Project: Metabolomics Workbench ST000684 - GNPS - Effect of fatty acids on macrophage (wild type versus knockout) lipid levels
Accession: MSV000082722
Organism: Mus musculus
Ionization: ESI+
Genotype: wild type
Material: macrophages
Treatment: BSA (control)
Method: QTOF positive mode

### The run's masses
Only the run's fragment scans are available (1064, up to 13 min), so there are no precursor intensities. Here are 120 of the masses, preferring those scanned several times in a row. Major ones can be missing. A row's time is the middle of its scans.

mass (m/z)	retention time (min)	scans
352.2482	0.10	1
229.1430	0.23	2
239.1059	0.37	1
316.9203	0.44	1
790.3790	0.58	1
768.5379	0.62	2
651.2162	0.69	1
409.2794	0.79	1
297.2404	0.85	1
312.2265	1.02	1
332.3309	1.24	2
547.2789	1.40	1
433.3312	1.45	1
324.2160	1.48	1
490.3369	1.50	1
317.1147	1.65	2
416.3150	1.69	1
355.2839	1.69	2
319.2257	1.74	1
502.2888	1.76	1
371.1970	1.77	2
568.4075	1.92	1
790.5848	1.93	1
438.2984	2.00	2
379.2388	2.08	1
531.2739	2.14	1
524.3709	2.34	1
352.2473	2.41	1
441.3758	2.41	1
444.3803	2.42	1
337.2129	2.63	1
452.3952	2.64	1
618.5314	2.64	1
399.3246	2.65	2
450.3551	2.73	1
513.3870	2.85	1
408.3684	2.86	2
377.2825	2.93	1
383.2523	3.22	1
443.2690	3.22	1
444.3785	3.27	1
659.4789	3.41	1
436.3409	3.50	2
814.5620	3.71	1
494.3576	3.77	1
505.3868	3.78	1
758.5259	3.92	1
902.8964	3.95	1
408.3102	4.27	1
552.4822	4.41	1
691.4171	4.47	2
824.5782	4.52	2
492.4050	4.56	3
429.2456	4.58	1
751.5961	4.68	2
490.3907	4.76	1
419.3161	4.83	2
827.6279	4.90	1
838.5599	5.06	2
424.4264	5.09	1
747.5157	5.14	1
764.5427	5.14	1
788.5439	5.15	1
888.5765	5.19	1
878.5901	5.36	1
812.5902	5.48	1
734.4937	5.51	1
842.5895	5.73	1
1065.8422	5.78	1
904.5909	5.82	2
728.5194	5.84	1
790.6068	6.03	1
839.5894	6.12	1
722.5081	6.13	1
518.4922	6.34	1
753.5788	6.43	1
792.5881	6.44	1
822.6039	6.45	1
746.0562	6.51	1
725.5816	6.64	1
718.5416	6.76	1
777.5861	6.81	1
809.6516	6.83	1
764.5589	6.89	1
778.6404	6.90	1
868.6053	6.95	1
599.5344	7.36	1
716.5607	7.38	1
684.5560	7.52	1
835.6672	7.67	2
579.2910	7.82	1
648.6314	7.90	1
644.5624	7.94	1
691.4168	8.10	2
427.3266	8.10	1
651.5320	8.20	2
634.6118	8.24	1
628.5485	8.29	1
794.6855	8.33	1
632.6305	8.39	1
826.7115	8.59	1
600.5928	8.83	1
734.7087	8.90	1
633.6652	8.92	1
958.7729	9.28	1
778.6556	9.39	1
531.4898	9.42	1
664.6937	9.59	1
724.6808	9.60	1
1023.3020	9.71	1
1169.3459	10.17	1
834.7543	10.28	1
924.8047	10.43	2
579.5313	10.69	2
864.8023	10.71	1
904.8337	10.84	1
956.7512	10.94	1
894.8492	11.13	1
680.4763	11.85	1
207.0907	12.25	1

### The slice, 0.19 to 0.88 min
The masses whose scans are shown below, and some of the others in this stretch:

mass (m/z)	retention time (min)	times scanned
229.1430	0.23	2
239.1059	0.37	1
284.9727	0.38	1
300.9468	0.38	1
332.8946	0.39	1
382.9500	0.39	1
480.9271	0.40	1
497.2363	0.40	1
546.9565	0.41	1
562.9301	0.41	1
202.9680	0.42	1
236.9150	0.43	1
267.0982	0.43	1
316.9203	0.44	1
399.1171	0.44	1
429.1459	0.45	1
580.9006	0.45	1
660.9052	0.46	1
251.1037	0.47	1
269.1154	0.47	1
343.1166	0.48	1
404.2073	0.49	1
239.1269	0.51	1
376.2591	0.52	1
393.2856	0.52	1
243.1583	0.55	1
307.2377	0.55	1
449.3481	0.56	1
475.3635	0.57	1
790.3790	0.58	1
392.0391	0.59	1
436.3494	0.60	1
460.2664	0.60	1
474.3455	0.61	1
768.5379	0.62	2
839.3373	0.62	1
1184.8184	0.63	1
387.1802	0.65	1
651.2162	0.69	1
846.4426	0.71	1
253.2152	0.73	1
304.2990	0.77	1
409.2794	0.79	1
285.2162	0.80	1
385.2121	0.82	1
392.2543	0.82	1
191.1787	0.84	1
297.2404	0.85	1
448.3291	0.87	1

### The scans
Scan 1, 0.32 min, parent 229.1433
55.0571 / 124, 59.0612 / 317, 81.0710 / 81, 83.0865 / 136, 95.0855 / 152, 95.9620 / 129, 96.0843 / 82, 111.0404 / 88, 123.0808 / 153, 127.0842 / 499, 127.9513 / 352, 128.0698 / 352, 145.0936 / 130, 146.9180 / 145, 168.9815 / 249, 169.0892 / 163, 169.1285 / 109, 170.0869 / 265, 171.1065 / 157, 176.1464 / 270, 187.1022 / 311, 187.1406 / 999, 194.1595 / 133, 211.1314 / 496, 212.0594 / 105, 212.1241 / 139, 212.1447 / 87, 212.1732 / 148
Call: Mass differences fit H2O to 211.1314, C6H10O4 to 83.0865. Low-mass fragments fit 123.0808 C8H11O+, 95.0855 C7H11+, 59.0612 C2H7N2+. No confident formula. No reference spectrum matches.

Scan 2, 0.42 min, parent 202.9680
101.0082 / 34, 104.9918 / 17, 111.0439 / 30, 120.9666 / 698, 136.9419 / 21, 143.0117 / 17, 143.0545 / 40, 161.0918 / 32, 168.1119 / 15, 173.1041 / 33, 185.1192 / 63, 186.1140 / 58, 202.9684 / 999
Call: Reads as salt cluster ion (C4H6O4Na2K+). Confidence 0.97.

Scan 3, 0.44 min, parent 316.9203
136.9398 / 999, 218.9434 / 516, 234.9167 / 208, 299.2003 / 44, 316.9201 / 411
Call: Reads as salt cluster ion (C4H9O8PNaK2+). Confidence 0.97.

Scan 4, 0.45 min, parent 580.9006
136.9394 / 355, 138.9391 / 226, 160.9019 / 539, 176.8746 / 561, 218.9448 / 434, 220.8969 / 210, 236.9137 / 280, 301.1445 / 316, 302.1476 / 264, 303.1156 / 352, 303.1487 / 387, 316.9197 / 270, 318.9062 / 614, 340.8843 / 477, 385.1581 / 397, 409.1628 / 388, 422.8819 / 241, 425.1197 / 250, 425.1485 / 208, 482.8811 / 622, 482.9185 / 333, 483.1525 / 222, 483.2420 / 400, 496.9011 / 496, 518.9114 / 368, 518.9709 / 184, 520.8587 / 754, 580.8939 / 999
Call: Reads as inorganic or metal-containing ion. Confidence 0.65.

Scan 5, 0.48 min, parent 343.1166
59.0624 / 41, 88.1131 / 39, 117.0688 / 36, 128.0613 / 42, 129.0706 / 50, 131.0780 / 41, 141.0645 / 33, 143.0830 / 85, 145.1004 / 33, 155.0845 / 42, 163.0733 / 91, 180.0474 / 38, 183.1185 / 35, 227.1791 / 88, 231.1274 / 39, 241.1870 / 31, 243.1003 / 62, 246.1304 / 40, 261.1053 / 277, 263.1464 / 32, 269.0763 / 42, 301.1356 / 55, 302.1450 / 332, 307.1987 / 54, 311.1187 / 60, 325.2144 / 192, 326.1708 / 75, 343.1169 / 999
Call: Low-mass fragments fit 155.0845 C12H11+, 145.1004 C11H13+, 117.0688 C9H9+. No confident formula. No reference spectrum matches.

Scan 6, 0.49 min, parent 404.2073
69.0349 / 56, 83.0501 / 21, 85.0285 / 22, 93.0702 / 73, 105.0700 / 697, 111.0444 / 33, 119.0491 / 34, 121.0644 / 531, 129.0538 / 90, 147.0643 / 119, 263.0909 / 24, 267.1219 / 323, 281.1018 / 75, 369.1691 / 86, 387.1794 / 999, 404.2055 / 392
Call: C22H30NO6+; most likely C22H26O6 as [M+NH4]+. No structure assigned. Confidence 0.99.
Assigned peaks: 93.0702 = C7H9+; 105.0700 = C8H9+; 121.0644 = C8H9O+; 129.0538 = C6H9O3+; 147.0643 = C6H11O4+; 267.1219 = C14H19O5+; 281.1018 = C14H17O6+; 369.1691 = C22H25O5+ (loss of H2O + NH3); 387.1794 = C22H27O6+ (loss of NH3); 404.2055 = precursor
Candidates for C22H26O6 [M+NH4]+, with the chance of each: Cc1ccc(C2OC3COC(c4ccc(C)cc4)OC3C(C(O)CO)O2)cc1: 0.47; Cc1cccc(C2OC3COC(c4cccc(C)c4)OC3C(C(O)CO)O2)c1: 0.06; Cc1ccccc1C1OC2COC(c3ccccc3C)OC2C(C(O)CO)O1: 0.05; Cc1ccc(C2OCC(C3OC(c4ccc(C)cc4)OC3C(O)CO)O2)cc1: 0.04; not listed: 0.38

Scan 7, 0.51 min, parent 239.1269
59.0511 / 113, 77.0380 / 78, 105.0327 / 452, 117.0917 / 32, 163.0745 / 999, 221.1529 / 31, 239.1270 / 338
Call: C13H19O4+; most likely C13H18O4 as [M+H]+. No structure assigned. Confidence 0.97. Likely class: Benzene and substituted derivatives.
Assigned peaks: 77.0380 = C6H5+; 105.0327 = C7H5O+; 163.0745 = C10H11O2+ (loss of C3H8O2); 239.1270 = precursor

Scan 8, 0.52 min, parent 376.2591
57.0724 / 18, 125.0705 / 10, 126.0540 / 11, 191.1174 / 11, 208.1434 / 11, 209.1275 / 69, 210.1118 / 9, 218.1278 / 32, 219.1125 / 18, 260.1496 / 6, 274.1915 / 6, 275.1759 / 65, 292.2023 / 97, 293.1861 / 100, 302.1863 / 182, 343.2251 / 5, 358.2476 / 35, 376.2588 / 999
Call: The ion is C21H34N3O3+. Confidence 0.94. Likely class: Benzene and substituted derivatives.
Assigned peaks: 125.0705 = C6H9N2O+; 126.0540 = C6H8NO2+; 191.1174 = C11H15N2O+; 208.1434 = C11H18N3O+; 209.1275 = C11H17N2O2+; 210.1118 = C11H16NO3+; 218.1278 = C12H16N3O+; 219.1125 = C12H15N2O2+; 275.1759 = C16H23N2O2+; 292.2023 = C16H26N3O2+ (loss of C5H8O); 293.1861 = C16H25N2O3+ (loss of C5H9N); 302.1863 = C17H24N3O2+ (loss of C4H10O); 358.2476 = C21H32N3O2+ (loss of H2O); 376.2588 = precursor

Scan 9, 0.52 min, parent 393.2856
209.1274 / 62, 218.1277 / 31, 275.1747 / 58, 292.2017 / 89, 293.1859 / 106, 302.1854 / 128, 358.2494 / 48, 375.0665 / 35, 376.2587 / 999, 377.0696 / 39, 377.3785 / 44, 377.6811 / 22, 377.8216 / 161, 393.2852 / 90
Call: The ion is C21H37N4O3+. Confidence 0.97. Likely class: Benzene and substituted derivatives.
Assigned peaks: 209.1274 = C11H17N2O2+; 275.1747 = C16H23N2O2+; 292.2017 = C16H26N3O2+; 293.1859 = C16H25N2O3+; 302.1854 = C19H26O3+•; 358.2494 = C21H32N3O2+ (loss of H2O + NH3); 376.2587 = C21H34N3O3+ (loss of NH3); 393.2852 = precursor

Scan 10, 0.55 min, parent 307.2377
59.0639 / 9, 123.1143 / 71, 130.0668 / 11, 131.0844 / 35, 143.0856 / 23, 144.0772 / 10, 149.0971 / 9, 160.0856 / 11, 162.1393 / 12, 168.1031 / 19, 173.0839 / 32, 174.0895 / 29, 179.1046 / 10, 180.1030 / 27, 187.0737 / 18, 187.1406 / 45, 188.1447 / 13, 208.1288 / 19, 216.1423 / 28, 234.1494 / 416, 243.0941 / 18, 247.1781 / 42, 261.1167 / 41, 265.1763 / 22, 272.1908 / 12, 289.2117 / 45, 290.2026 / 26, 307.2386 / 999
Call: C18H31N2O2+; most likely C18H30N2O2 as [M+H]+. No structure assigned. Confidence 0.77.
Assigned peaks: 131.0844 = C10H11+; 143.0856 = C11H11+; 234.1494 = C14H20NO2+ (loss of C4H11N); 307.2386 = precursor

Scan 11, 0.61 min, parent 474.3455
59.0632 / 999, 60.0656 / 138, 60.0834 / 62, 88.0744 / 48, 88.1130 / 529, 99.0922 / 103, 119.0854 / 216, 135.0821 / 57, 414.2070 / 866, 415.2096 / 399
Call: Low-mass fragments fit 119.0854 C9H11+, 99.0922 C5H11N2+. No confident formula. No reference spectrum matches.

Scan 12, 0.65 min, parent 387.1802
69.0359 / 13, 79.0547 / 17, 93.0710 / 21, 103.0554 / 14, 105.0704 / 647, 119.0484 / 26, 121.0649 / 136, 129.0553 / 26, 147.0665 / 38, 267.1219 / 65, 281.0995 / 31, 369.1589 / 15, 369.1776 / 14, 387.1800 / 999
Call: C22H27O6+; most likely C22H26O6 as [M+H]+. No structure assigned. Confidence 0.89.
Assigned peaks: 105.0704 = C8H9+; 119.0484 = C8H7O+; 121.0649 = C8H9O+; 129.0553 = C6H9O3+; 267.1219 = C14H19O5+; 387.1800 = precursor
Candidates for C22H26O6 [M+H]+, with the chance of each: Cc1ccc(C2OC3COC(c4ccc(C)cc4)OC3C(C(O)CO)O2)cc1: 0.51; Cc1ccc(C2OCC(C3OC(c4ccc(C)cc4)OC3C(O)CO)O2)cc1: 0.05; Cc1ccc(C2OCC(C(O)C(O)C3COC(c4ccc(C)cc4)O3)O2)cc1: 0.04; not listed: 0.40

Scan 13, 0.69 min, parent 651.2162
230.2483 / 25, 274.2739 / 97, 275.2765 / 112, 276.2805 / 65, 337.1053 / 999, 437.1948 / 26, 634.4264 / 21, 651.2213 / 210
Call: Formula candidates: C31H36N2NaO12+, score 0.09. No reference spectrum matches.

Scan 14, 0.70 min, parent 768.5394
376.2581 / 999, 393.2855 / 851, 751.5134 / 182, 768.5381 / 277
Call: Tentative composition C42H70N7O6+. Another ion of the same compound would help confirm this. Confidence 0.72.
Assigned peaks: 376.2581 = C21H34N3O3+; 393.2855 = C21H37N4O3+; 751.5134 = C42H67N6O6+ (loss of NH3); 768.5381 = precursor

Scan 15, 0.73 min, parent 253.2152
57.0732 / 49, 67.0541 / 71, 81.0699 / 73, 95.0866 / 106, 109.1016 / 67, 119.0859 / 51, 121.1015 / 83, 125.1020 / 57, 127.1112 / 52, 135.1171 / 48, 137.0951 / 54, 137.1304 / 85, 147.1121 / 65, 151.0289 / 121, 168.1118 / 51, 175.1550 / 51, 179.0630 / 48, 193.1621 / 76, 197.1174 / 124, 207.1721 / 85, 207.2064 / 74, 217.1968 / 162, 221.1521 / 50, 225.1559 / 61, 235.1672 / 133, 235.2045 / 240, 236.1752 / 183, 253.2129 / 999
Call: Mass differences fit H2O to 235.2045, C2H6O to 207.1721. Low-mass fragments fit 135.1171 C10H15+, 121.1015 C9H13+, 109.1016 C8H13+, 81.0699 C6H9+, 67.0541 C5H7+. No confident formula. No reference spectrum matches.

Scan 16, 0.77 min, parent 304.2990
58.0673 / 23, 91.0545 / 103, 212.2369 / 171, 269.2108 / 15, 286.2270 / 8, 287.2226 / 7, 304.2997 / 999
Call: [M]+ of C21H38N: Benzododecinium, CCCCCCCCCCCC[N+](C)(C)Cc1ccccc1, or an isomer much like it. Confidence 0.94. Likely class: Benzene and substituted derivatives.
Assigned peaks: 91.0545 = C7H7+; 212.2369 = C14H30N+ (loss of C7H8); 304.2997 = precursor

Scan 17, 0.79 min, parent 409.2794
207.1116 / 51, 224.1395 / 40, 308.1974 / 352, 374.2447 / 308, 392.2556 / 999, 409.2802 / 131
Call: Tentative composition C21H37N4O4+. Confidence 0.89.
Assigned peaks: 207.1116 = C11H15N2O2+; 374.2447 = C21H32N3O3+ (loss of H2O + NH3); 392.2556 = C21H34N3O4+ (loss of NH3); 409.2802 = precursor
Candidates for C21H33N3O4 [M+NH4]+, with the chance of each: CC(C)(C)C(=O)Nc1cc(NC(=O)C(C)(C)C)c(O)c(NC(=O)C(C)(C)C)c1 (in silico): 0.17; not listed: 0.83

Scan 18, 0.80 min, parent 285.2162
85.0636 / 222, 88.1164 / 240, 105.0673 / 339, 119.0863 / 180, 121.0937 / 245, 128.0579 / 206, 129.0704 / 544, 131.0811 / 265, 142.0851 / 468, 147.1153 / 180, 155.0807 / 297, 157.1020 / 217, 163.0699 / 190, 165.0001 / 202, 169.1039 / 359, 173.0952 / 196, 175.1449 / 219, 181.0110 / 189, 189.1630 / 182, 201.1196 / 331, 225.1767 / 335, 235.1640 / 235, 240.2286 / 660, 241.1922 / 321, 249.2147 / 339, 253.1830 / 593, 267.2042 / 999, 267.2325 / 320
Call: Mass differences fit H2O to 267.2042. Low-mass fragments fit 131.0811 C5H11N2O2+. No confident formula. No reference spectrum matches.

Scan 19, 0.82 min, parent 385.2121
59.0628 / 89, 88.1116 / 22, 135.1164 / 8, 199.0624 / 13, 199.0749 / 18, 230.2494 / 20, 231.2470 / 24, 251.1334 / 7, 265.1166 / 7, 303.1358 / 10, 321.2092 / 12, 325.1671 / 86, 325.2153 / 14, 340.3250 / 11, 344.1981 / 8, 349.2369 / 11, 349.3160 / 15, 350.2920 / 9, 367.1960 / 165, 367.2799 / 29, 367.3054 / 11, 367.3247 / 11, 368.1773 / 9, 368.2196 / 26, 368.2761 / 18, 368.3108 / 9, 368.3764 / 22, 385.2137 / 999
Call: Tentative composition C22H29N2O4+.

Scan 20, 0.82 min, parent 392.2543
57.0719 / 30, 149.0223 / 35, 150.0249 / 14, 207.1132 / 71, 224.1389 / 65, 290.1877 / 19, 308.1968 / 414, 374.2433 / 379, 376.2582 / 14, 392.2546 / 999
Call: The ion is C21H34N3O4+. Confidence 1.00. Likely class: Benzene and substituted derivatives.
Assigned peaks: 149.0223 = C8H5O3+; 207.1132 = C11H15N2O2+; 224.1389 = C11H18N3O2+; 308.1968 = C16H26N3O3+ (loss of C5H8O); 374.2433 = C21H32N3O3+ (loss of H2O); 392.2546 = precursor

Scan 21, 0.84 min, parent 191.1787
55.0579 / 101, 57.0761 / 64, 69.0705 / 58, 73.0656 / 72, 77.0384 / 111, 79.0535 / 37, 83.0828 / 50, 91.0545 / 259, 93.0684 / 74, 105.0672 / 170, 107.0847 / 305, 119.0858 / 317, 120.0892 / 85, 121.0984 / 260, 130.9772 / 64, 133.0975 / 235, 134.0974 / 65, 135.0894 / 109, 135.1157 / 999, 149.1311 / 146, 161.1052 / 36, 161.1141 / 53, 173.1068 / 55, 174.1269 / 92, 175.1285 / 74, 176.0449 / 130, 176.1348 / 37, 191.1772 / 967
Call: Mass differences fit C3H6 to 149.1311, C4H8 to 135.1157. Formula candidates: C14H23+, score 0.52. Under C14H23+: fragment formulas: 135.1157 C10H15+, 119.0858 C9H11+, 107.0847 C8H11+, 91.0545 C7H7+, 77.0384 C6H5+, 69.0705 C5H9+. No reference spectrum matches.

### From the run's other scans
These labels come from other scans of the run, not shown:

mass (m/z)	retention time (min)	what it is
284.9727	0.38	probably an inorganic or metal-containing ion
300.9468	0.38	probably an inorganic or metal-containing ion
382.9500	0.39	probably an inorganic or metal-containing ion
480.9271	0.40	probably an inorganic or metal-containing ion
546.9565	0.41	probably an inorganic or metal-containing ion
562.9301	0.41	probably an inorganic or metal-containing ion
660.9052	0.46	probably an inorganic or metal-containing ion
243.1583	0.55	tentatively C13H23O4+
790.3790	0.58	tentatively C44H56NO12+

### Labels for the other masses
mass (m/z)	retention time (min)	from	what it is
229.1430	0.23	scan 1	unknown
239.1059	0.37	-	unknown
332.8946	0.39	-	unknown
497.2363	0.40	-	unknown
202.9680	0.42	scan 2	probably a salt cluster ion
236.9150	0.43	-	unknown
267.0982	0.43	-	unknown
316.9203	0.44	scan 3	probably a salt cluster ion
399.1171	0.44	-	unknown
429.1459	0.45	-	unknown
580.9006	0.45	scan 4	probably an inorganic or metal-containing ion
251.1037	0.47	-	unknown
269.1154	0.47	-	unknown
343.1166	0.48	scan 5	unknown
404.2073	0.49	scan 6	probably C22H26O6 [M+NH4]+
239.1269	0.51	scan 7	probably C13H18O4 [M+H]+
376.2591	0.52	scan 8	C21H34N3O3+
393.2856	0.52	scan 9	C21H37N4O3+
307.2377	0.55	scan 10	probably C18H30N2O2 [M+H]+
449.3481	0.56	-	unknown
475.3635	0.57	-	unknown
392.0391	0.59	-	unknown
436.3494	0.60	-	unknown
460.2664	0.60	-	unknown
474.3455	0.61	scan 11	unknown
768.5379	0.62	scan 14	tentatively C42H70N7O6+
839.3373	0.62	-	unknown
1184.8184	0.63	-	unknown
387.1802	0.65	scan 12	probably C22H26O6 [M+H]+
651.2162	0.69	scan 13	unknown
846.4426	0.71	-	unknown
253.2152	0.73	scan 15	unknown
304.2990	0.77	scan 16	Benzododecinium or an isomer, C21H38N [M]+, usually a lab contaminant
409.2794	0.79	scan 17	tentatively C21H37N4O4+
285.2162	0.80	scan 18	unknown
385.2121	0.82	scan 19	tentatively C22H29N2O4+
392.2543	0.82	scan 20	C21H34N3O4+
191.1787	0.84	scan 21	unknown
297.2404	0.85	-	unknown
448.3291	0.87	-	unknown